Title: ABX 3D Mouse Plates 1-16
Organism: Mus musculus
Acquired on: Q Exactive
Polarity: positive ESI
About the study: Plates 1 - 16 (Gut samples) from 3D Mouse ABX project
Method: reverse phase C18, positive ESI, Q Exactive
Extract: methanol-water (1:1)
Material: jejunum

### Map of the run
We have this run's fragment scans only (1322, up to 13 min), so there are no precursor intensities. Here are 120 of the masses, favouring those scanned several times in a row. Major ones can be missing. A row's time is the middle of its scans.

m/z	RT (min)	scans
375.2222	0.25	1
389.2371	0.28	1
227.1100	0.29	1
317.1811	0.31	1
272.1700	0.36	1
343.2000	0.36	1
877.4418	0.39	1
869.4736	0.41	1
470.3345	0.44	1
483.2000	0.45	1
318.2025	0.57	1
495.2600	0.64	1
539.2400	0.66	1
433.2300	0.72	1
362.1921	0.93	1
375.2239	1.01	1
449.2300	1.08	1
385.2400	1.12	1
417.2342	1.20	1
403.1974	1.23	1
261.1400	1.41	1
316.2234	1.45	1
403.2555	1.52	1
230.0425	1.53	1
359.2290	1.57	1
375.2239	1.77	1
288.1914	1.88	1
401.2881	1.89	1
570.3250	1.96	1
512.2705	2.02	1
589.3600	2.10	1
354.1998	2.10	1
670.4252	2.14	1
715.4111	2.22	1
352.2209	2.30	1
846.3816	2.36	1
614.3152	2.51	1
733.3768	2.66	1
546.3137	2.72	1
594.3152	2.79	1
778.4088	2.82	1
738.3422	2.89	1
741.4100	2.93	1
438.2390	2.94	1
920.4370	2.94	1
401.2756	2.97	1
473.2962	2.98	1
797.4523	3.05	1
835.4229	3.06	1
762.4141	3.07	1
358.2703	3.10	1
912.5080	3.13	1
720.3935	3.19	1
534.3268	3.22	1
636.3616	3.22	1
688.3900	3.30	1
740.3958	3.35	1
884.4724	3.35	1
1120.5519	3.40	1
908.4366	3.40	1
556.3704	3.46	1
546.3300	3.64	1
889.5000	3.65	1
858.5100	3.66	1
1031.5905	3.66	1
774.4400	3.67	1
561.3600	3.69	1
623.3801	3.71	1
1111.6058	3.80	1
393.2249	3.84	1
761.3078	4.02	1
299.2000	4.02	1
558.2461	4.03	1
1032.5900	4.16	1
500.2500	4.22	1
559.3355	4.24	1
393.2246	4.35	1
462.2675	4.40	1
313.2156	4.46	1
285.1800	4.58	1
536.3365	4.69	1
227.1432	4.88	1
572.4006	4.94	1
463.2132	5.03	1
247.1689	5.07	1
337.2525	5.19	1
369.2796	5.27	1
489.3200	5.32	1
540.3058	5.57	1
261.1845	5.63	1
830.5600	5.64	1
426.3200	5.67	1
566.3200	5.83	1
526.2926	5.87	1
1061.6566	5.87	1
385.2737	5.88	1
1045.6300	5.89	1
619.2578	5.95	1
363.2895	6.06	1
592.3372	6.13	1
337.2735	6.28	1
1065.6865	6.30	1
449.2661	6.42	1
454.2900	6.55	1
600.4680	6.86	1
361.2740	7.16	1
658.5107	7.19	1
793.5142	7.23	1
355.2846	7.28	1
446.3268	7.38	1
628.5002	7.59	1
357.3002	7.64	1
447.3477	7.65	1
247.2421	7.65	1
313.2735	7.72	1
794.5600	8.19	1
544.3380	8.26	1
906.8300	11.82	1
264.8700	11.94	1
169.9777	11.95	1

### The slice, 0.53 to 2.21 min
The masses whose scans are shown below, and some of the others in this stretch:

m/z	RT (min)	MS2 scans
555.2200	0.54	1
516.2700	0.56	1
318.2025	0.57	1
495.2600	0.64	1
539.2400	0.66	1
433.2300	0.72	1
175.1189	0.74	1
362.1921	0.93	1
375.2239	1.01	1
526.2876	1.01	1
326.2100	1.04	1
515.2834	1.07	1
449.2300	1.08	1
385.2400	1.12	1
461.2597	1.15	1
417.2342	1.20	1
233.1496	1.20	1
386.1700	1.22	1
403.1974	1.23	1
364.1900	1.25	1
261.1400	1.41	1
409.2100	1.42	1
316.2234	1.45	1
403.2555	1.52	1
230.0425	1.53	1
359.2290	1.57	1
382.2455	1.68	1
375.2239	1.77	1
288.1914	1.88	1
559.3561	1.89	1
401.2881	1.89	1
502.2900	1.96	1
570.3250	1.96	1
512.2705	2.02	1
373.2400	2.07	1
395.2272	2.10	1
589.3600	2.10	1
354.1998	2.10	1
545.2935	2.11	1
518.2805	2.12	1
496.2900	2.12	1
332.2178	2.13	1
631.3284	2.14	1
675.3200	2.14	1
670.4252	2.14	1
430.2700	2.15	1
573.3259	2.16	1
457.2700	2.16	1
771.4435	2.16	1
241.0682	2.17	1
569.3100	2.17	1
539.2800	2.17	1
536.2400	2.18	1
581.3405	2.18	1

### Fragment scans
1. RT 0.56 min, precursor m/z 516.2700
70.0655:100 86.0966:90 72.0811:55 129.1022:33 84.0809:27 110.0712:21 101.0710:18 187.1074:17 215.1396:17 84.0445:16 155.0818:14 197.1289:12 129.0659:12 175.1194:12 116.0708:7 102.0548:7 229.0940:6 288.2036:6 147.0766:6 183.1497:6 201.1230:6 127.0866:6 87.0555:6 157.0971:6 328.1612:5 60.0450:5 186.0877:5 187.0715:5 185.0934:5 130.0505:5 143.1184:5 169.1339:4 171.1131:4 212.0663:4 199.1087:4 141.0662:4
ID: Fragments with one fitting formula: 157.0971 C7H13N2O2+, 155.0818 C7H11N2O2+, 147.0766 C5H11N2O3+, 129.0659 C5H9N2O2+, 127.0866 C6H11N2O+, 116.0708 C5H10NO2+, 110.0712 C5H8N3+, 102.0548 C4H8NO2+, 101.0710 C4H9N2O+, 87.0555 C3H7N2O+, 86.0966 C5H12N+, 84.0809 C5H10N+, 84.0445 C4H6NO+, 72.0811 C4H10N+, 70.0655 C4H8N+, 60.0450 C2H6NO+. Possible markers: 110.0712 (histidine immonium), 86.0966 (leucine or isoleucine immonium), 84.0809 (lysine or pipecolate immonium). Formula candidates: C27H38N3O7+, score 0.34.

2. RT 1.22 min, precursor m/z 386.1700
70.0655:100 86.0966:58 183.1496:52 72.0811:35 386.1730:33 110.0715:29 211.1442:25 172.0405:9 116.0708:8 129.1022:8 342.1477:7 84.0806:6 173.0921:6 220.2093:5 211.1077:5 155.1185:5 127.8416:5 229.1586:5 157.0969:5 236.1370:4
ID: Fragments with one fitting formula: 173.0921 C7H13N2O3+, 116.0708 C5H10NO2+, 110.0715 C5H8N3+, 86.0966 C5H12N+, 84.0806 C5H10N+, 72.0811 C4H10N+, 70.0655 C4H8N+. Possible markers: 110.0715 (histidine immonium), 86.0966 (leucine or isoleucine immonium), 70.0655 (proline immonium). Formula candidates: C20H24N3O5+, score 0.12.

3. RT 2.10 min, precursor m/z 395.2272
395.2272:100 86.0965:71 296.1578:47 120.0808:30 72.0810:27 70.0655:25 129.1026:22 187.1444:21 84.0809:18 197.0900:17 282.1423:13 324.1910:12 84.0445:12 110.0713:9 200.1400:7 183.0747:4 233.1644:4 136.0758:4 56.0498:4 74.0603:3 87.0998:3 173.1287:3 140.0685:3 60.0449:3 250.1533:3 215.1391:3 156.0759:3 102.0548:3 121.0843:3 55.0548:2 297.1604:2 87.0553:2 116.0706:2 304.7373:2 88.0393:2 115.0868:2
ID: Tentative composition C17H32N4NaO5+. Another ion of the same compound would help confirm this.
Peak assignments: 395.2272: C17H32N4NaO5+ (precursor); 296.1578: C12H23N3NaO4+ (C5H9NO lost); 282.1423: C11H21N3NaO4+; 250.1533: C11H21N3NaO2+; 233.1644: C14H21N2O+; 215.1391: C10H19N2O3+; 200.1400: C9H18N3O2+; 197.0900: C7H14N2NaO3+; 187.1444: C9H19N2O2+; 183.0747: C6H12N2NaO3+; 173.1287: C8H17N2O2+; 140.0685: C5H11NNaO2+; 136.0758: C8H10NO+; 120.0808: C8H10N+; 110.0713: C5H8N3+; 86.0965: C5H12N+; 84.0809: C5H10N+; 84.0445: C4H6NO+; 74.0603: C3H8NO+; 72.0810: C4H10N+; 70.0655: C4H8N+; 60.0449: C2H6NO+; 56.0498: C3H6N+

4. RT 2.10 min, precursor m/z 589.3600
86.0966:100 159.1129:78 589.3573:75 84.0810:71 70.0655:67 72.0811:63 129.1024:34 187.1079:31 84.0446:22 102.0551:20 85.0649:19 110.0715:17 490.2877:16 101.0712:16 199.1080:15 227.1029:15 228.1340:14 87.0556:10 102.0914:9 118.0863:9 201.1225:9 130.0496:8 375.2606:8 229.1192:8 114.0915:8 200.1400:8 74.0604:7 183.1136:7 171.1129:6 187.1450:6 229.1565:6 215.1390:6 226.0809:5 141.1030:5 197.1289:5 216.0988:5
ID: Fragments with one fitting formula: 171.1129 C8H15N2O2+, 159.1129 C7H15N2O2+, 141.1030 C7H13N2O+, 130.0496 C5H8NO3+, 118.0863 C5H12NO2+, 114.0915 C6H12NO+, 110.0715 C5H8N3+, 102.0914 C5H12NO+, 102.0551 C4H8NO2+, 101.0712 C4H9N2O+, 87.0556 C3H7N2O+, 86.0966 C5H12N+, 85.0649 C5H9O+, 84.0810 C5H10N+, 84.0446 C4H6NO+, 74.0604 C3H8NO+, 72.0811 C4H10N+, 70.0655 C4H8N+. Possible markers: 110.0715 (histidine immonium), 86.0966 (leucine or isoleucine immonium), 84.0810 (lysine or pipecolate immonium). Formula candidates: C31H49N4O7+, score 0.45.

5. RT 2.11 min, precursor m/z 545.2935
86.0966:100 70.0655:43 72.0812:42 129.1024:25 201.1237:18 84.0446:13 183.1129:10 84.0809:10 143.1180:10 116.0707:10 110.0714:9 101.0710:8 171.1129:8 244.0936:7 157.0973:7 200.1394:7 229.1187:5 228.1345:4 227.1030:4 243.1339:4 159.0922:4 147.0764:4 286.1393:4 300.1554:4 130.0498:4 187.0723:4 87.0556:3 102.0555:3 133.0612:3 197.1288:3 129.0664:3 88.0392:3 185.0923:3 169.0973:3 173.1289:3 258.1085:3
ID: Tentative composition C23H41N6O9+. A better scan would help confirm this.
Peak assignments: 244.0936: C9H14N3O5+; 243.1339: C11H19N2O4+; 229.1187: C10H17N2O4+; 228.1345: C10H18N3O3+; 227.1030: C10H15N2O4+; 201.1237: C9H17N2O3+; 200.1394: C9H18N3O2+; 183.1129: C9H15N2O2+; 171.1129: C8H15N2O2+; 157.0973: C7H13N2O2+; 143.1180: C7H15N2O+; 116.0707: C5H10NO2+; 110.0714: C5H8N3+; 101.0710: C4H9N2O+; 86.0966: C5H12N+; 84.0809: C5H10N+; 84.0446: C4H6NO+; 72.0812: C4H10N+; 70.0655: C4H8N+

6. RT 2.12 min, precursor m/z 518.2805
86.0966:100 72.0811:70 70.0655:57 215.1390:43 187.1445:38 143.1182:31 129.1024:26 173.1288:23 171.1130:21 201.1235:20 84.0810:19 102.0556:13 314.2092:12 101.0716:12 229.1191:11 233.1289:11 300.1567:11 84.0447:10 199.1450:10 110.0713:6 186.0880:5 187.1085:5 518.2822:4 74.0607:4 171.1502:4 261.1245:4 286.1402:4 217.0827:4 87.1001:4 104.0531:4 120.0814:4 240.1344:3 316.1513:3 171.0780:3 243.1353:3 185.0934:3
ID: Tentative composition C22H40N5O9+. The call may need more than this one scan.
Peak assignments: 518.2822: C22H40N5O9+ (precursor); 261.1245: C14H17N2O3+; 233.1289: C13H17N2O2+; 229.1191: C10H17N2O4+; 215.1390: C10H19N2O3+; 201.1235: C9H17N2O3+; 199.1450: C10H19N2O2+; 187.1445: C9H19N2O2+; 187.1085: C8H15N2O3+; 186.0880: C7H12N3O3+; 173.1288: C8H17N2O2+; 171.1502: C9H19N2O+; 171.1130: C8H15N2O2+; 143.1182: C7H15N2O+; 110.0713: C5H8N3+; 102.0556: C4H8NO2+; 101.0716: C4H9N2O+; 86.0966: C5H12N+; 84.0810: C5H10N+; 84.0447: C4H6NO+; 74.0607: C3H8NO+; 72.0811: C4H10N+; 70.0655: C4H8N+

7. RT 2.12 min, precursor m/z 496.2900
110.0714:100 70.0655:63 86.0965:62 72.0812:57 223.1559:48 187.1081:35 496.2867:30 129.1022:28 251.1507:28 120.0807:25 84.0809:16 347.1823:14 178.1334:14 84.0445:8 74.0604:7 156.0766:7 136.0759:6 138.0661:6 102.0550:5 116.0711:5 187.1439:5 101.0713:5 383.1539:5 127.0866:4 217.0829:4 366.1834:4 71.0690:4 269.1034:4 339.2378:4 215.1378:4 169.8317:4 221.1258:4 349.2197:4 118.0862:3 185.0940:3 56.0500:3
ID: Fragments with one fitting formula: 156.0766 C6H10N3O2+, 138.0661 C6H8N3O+, 136.0759 C8H10NO+, 120.0807 C8H10N+, 116.0711 C5H10NO2+, 110.0714 C5H8N3+, 102.0550 C4H8NO2+, 86.0965 C5H12N+, 84.0809 C5H10N+, 84.0445 C4H6NO+, 74.0604 C3H8NO+, 72.0812 C4H10N+, 70.0655 C4H8N+. Possible markers: 120.0807 (phenylalanine immonium), 110.0714 (histidine immonium), 86.0965 (leucine or isoleucine immonium).

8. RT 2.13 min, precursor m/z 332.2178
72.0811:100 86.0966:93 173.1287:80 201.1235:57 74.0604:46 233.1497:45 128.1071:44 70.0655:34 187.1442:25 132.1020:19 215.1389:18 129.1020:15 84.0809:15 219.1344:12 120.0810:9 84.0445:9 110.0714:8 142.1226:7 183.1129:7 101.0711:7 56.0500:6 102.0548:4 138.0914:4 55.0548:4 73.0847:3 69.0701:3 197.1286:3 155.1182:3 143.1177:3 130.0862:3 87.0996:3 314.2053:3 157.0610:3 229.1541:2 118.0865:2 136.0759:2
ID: Likely formula C15H29N3O5 ([M+H]+, ion C15H30N3O5+).
Possible structures for C15H29N3O5 [M+H]+ (probability): 0.07 Leu-Thr-Val, CC(C)CC(N)C(=O)NC(C(=O)NC(C(=O)O)C(C)C)C(C)O; 0.07 Val-Thr-Leu, CC(C)CC(NC(=O)C(NC(=O)C(N)C(C)C)C(C)O)C(=O)O; 0.86 none of these
Peak assignments: 233.1497: C10H21N2O4+ (C5H9NO lost); 219.1344: C9H19N2O4+; 215.1389: C10H19N2O3+; 201.1235: C9H17N2O3+; 187.1442: C9H19N2O2+; 183.1129: C9H15N2O2+; 173.1287: C8H17N2O2+; 142.1226: C8H16NO+; 132.1020: C6H14NO2+; 128.1071: C7H14NO+; 120.0810: C8H10N+; 110.0714: C5H8N3+; 101.0711: C4H9N2O+; 86.0966: C5H12N+; 84.0809: C5H10N+; 84.0445: C4H6NO+; 74.0604: C3H8NO+; 72.0811: C4H10N+; 70.0655: C4H8N+; 56.0500: C3H6N+

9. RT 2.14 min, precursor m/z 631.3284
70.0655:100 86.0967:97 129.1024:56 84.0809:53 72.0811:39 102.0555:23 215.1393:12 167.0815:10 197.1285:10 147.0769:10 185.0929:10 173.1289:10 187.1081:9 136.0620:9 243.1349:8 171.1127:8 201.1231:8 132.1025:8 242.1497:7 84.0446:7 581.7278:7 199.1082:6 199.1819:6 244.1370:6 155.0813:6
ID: Likely formula C27H46N6O11 ([M+H]+, ion C27H47N6O11+). A better scan would help confirm this.
Peak assignments: 242.1497: C11H20N3O3+; 215.1393: C10H19N2O3+; 201.1231: C9H17N2O3+; 199.1082: C9H15N2O3+; 197.1285: C10H17N2O2+; 187.1081: C8H15N2O3+; 185.0929: C8H13N2O3+; 173.1289: C8H17N2O2+; 171.1127: C8H15N2O2+; 167.0815: C8H11N2O2+; 155.0813: C7H11N2O2+; 147.0769: C5H11N2O3+; 136.0620: C5H6N5+; 132.1025: C6H14NO2+; 102.0555: C4H8NO2+; 86.0967: C5H12N+; 84.0809: C5H10N+; 84.0446: C4H6NO+; 72.0811: C4H10N+; 70.0655: C4H8N+

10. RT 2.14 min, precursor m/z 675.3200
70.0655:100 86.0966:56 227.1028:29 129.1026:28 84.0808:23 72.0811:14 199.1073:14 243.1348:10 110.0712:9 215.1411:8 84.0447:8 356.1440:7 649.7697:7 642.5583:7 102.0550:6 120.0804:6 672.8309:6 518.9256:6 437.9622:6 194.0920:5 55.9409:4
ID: Fragments with one fitting formula: 120.0804 C8H10N+, 110.0712 C5H8N3+, 102.0550 C4H8NO2+, 86.0966 C5H12N+, 84.0808 C5H10N+, 84.0447 C4H6NO+, 72.0811 C4H10N+, 70.0655 C4H8N+. Possible markers: 86.0966 (leucine or isoleucine immonium), 84.0808 (lysine or pipecolate immonium), 70.0655 (proline immonium).

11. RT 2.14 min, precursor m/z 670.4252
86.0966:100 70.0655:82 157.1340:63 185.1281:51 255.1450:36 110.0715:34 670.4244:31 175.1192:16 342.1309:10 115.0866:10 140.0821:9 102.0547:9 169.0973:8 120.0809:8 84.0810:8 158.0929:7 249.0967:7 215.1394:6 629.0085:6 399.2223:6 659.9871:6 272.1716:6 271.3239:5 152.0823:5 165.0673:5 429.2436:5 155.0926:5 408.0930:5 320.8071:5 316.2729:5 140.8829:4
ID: Likely formula C30H55N9O8 ([M+H]+, ion C30H56N9O8+).
Peak assignments: 670.4244: C30H56N9O8+ (precursor); 429.2436: C13H33N8O8+; 272.1716: C11H22N5O3+; 249.0967: C10H17O7+; 215.1394: C10H19N2O3+; 185.1281: C9H17N2O2+; 175.1192: C6H15N4O2+; 169.0973: C8H13N2O2+; 158.0929: C6H12N3O2+; 157.1340: C8H17N2O+; 155.0926: C6H11N4O+; 152.0823: C7H10N3O+; 140.0821: C6H10N3O+; 120.0809: C8H10N+; 115.0866: C5H11N2O+; 110.0715: C5H8N3+; 102.0547: C4H8NO2+; 86.0966: C5H12N+; 84.0810: C5H10N+; 70.0655: C4H8N+

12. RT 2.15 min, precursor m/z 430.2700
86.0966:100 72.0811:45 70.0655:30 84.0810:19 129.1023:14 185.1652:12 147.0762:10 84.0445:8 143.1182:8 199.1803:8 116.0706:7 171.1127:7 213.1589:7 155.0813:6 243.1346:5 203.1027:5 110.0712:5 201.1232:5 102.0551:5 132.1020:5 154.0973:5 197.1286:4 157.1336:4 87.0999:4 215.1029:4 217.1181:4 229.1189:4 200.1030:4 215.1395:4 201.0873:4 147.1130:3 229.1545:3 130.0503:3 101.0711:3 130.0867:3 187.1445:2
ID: Formula candidates: C24H36N3O4+, score 0.65. If right, neutral C24H35N3O4, [M+H]+. Assuming C24H36N3O4+: assigned product ions: 243.1346 C11H19N2O4+, 203.1027 C8H15N2O4+, 201.1232 C9H17N2O3+, 199.1803 C11H23N2O+, 197.1286 C10H17N2O2+, 185.1652 C10H21N2O+, 171.1127 C8H15N2O2+, 157.1336 C8H17N2O+, 155.0813 C7H11N2O2+, 154.0973 C7H12N3O+, 147.0762 C5H11N2O3+, 143.1182 C7H15N2O+, 132.1020 C6H14NO2+, 116.0706 C5H10NO2+, 110.0712 C5H8N3+, 102.0551 C4H8NO2+, 86.0966 C5H12N+, 84.0810 C5H10N+, 84.0445 C4H6NO+, 72.0811 C4H10N+, 70.0655 C4H8N+.

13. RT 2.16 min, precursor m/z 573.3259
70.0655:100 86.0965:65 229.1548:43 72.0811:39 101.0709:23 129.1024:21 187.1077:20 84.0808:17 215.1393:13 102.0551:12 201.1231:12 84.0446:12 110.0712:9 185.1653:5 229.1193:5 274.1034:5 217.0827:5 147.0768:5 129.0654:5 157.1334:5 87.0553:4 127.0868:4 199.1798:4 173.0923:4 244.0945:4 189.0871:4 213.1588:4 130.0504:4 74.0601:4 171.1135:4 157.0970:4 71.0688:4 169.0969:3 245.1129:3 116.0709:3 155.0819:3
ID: Tentative composition C25H45N6O9+. A better scan would help confirm this.
Peak assignments: 274.1034: C10H16N3O6+; 229.1548: C11H21N2O3+; 215.1393: C10H19N2O3+; 201.1231: C9H17N2O3+; 187.1077: C8H15N2O3+; 185.1653: C10H21N2O+; 173.0923: C7H13N2O3+; 157.1334: C8H17N2O+; 147.0768: C5H11N2O3+; 129.0654: C5H9N2O2+; 127.0868: C6H11N2O+; 110.0712: C5H8N3+; 102.0551: C4H8NO2+; 101.0709: C4H9N2O+; 87.0553: C3H7N2O+; 86.0965: C5H12N+; 84.0808: C5H10N+; 84.0446: C4H6NO+; 72.0811: C4H10N+; 70.0655: C4H8N+

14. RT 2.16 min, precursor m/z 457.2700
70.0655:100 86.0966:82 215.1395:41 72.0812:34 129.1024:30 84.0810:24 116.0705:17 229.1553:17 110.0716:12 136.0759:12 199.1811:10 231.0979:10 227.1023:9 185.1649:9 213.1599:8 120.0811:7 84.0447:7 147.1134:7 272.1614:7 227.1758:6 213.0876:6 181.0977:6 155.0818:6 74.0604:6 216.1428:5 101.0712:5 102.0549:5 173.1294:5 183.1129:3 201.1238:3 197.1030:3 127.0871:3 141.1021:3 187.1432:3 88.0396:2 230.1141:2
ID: Formula candidates: C26H37N2O5+, score 0.73. Assuming C26H37N2O5+: assigned product ions: 231.0979 C9H15N2O5+, 229.1553 C11H21N2O3+, 227.1758 C12H23N2O2+, 227.1023 C10H15N2O4+, 215.1395 C10H19N2O3+, 213.1599 C11H21N2O2+, 213.0876 C9H13N2O4+, 199.1811 C11H23N2O+, 185.1649 C10H21N2O+, 181.0977 C9H13N2O2+, 173.1294 C8H17N2O2+, 155.0818 C7H11N2O2+, 147.1134 C6H15N2O2+, 136.0759 C8H10NO+, 120.0811 C8H10N+, 116.0705 C5H10NO2+, 102.0549 C4H8NO2+, 101.0712 C4H9N2O+, 86.0966 C5H12N+, 84.0810 C5H10N+, 84.0447 C4H6NO+, 74.0604 C3H8NO+, 72.0812 C4H10N+, 70.0655 C4H8N+.

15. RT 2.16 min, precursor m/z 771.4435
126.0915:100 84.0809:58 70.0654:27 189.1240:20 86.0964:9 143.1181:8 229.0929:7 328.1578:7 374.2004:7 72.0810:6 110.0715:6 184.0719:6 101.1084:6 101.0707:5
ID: Fragments with one fitting formula: 143.1181 C7H15N2O+, 126.0915 C7H12NO+, 110.0715 C5H8N3+, 101.0707 C4H9N2O+, 86.0964 C5H12N+, 84.0809 C5H10N+, 72.0810 C4H10N+, 70.0654 C4H8N+. Possible markers: 84.0809 (lysine or pipecolate immonium), 70.0654 (proline immonium).

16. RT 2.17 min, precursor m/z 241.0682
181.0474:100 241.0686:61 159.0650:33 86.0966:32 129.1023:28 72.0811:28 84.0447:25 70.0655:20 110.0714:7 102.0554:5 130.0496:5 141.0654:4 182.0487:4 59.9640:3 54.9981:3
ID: Mass differences fit C2H4O2 to 181.0474. Fragments with one fitting formula: 110.0714 C5H8N3+, 84.0447 C4H6NO+, 70.0655 C4H8N+. Possible markers: 84.0447 (glutamate or glutamine fragment), 70.0655 (proline immonium).

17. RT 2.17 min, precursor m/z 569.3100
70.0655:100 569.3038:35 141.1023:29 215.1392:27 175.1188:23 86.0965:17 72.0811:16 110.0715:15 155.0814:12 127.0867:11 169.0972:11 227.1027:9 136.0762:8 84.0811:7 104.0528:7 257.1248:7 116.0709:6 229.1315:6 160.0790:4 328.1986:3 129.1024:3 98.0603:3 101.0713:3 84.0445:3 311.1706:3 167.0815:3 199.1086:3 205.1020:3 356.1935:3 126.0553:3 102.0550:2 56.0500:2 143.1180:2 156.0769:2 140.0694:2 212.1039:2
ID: Fragments with one fitting formula: 169.0972 C8H13N2O2+, 155.0814 C7H11N2O2+, 141.1023 C7H13N2O+, 136.0762 C8H10NO+, 127.0867 C6H11N2O+, 116.0709 C5H10NO2+, 110.0715 C5H8N3+, 86.0965 C5H12N+, 84.0811 C5H10N+, 72.0811 C4H10N+, 70.0655 C4H8N+. Possible markers: 86.0965 (leucine or isoleucine immonium), 70.0655 (proline immonium).

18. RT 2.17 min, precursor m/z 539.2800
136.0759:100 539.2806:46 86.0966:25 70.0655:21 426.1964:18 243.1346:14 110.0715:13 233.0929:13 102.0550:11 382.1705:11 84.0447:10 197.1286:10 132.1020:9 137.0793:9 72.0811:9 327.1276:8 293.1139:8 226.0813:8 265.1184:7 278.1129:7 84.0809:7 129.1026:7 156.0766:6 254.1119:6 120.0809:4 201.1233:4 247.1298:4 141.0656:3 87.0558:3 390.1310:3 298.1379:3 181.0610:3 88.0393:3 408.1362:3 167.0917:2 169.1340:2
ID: Fragments with one fitting formula: 156.0766 C6H10N3O2+, 136.0759 C8H10NO+, 132.1020 C6H14NO2+, 110.0715 C5H8N3+, 102.0550 C4H8NO2+, 86.0966 C5H12N+, 84.0809 C5H10N+, 84.0447 C4H6NO+, 72.0811 C4H10N+, 70.0655 C4H8N+. Possible markers: 136.0759 (tyrosine immonium), 86.0966 (leucine or isoleucine immonium), 70.0655 (proline immonium).

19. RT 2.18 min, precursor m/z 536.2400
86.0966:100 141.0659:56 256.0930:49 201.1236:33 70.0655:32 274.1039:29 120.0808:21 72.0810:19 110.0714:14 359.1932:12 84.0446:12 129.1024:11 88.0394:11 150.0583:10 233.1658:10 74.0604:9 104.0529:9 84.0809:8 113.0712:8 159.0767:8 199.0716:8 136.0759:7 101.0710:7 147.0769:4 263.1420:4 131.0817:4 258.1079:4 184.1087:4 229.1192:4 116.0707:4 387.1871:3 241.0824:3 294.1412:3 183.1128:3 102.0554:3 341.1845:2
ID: Likely formula C21H37N5O9S ([M+H]+, ion C21H38N5O9S+).
Possible structures for C21H37N5O9S [M+H]+ (probability): 0.16 CCC(C)C(NC(=O)C(CC(=O)O)NC(=O)C(NC(=O)CN)C(C)O)C(=O)NC(CCSC)C(=O)O (in silico); 0.84 none of these
Peak assignments: 359.1932: C15H27N4O6+; 274.1039: C10H16N3O6+; 258.1079: C10H16N3O5+; 256.0930: C10H14N3O5+; 233.1658: C14H21N2O+; 201.1236: C9H17N2O3+; 199.0716: C8H11N2O4+; 184.1087: C8H14N3O2+; 159.0767: C6H11N2O3+; 150.0583: C5H12NO2S+; 147.0769: C5H11N2O3+; 141.0659: C6H9N2O2+; 136.0759: C8H10NO+; 131.0817: C5H11N2O2+; 120.0808: C8H10N+; 113.0712: C5H9N2O+; 110.0714: C5H8N3+; 104.0529: C4H10NS+; 101.0710: C4H9N2O+; 88.0394: C3H6NO2+; 86.0966: C5H12N+; 84.0809: C5H10N+; 84.0446: C4H6NO+; 74.0604: C3H8NO+; 72.0810: C4H10N+; 70.0655: C4H8N+

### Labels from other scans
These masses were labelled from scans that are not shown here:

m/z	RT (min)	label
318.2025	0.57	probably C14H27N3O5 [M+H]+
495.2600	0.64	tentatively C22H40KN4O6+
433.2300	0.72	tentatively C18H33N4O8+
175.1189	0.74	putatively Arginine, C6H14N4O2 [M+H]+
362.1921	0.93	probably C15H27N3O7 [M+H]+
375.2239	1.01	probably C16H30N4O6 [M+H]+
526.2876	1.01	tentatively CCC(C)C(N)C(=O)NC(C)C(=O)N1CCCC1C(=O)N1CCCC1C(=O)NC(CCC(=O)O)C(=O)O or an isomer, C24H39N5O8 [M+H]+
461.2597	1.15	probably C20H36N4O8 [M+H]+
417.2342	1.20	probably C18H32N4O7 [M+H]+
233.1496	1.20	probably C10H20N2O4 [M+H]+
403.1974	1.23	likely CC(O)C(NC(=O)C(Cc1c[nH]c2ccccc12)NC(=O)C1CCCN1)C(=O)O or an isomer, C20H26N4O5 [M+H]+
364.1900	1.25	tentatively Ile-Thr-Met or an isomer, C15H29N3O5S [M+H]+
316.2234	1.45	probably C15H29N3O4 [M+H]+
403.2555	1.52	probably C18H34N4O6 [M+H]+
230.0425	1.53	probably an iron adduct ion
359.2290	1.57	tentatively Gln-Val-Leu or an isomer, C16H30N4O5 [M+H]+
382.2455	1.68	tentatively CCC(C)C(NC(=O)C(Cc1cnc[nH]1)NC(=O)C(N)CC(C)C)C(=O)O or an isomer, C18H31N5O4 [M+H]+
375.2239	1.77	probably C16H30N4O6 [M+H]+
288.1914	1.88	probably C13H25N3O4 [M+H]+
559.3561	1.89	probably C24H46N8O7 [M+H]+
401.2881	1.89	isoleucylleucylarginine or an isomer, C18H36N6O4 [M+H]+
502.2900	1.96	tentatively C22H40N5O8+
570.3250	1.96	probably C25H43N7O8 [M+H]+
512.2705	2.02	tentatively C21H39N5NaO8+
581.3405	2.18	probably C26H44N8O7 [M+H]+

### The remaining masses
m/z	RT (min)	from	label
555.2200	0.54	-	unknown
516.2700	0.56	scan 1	unknown
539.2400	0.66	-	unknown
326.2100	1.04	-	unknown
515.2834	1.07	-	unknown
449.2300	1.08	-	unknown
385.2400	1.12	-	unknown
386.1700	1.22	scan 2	unknown
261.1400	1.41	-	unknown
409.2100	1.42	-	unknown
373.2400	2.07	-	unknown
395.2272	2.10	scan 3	tentatively C17H32N4NaO5+
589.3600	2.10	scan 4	unknown
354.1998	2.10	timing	probably [M+Na]+ of the molecule that gives 332.2178 (C15H29N3O5)
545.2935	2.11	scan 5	tentatively C23H41N6O9+
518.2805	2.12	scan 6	tentatively C22H40N5O9+
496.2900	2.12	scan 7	unknown
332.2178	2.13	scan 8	probably C15H29N3O5 [M+H]+
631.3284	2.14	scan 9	probably C27H46N6O11 [M+H]+
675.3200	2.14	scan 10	unknown
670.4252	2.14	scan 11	probably C30H55N9O8 [M+H]+
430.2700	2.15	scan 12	unknown
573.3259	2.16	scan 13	tentatively C25H45N6O9+
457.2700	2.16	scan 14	unknown
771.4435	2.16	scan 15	unknown
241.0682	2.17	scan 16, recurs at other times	unknown (perhaps background, or a peak's tail)
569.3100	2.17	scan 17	unknown
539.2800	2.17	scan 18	unknown
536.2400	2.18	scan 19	probably C21H37N5O9S [M+H]+

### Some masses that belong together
- At 2.13 min, 2 masses probably come from one molecule, C15H29N3O5: 332.2178 [M+H]+ and 354.1998 [M+Na]+.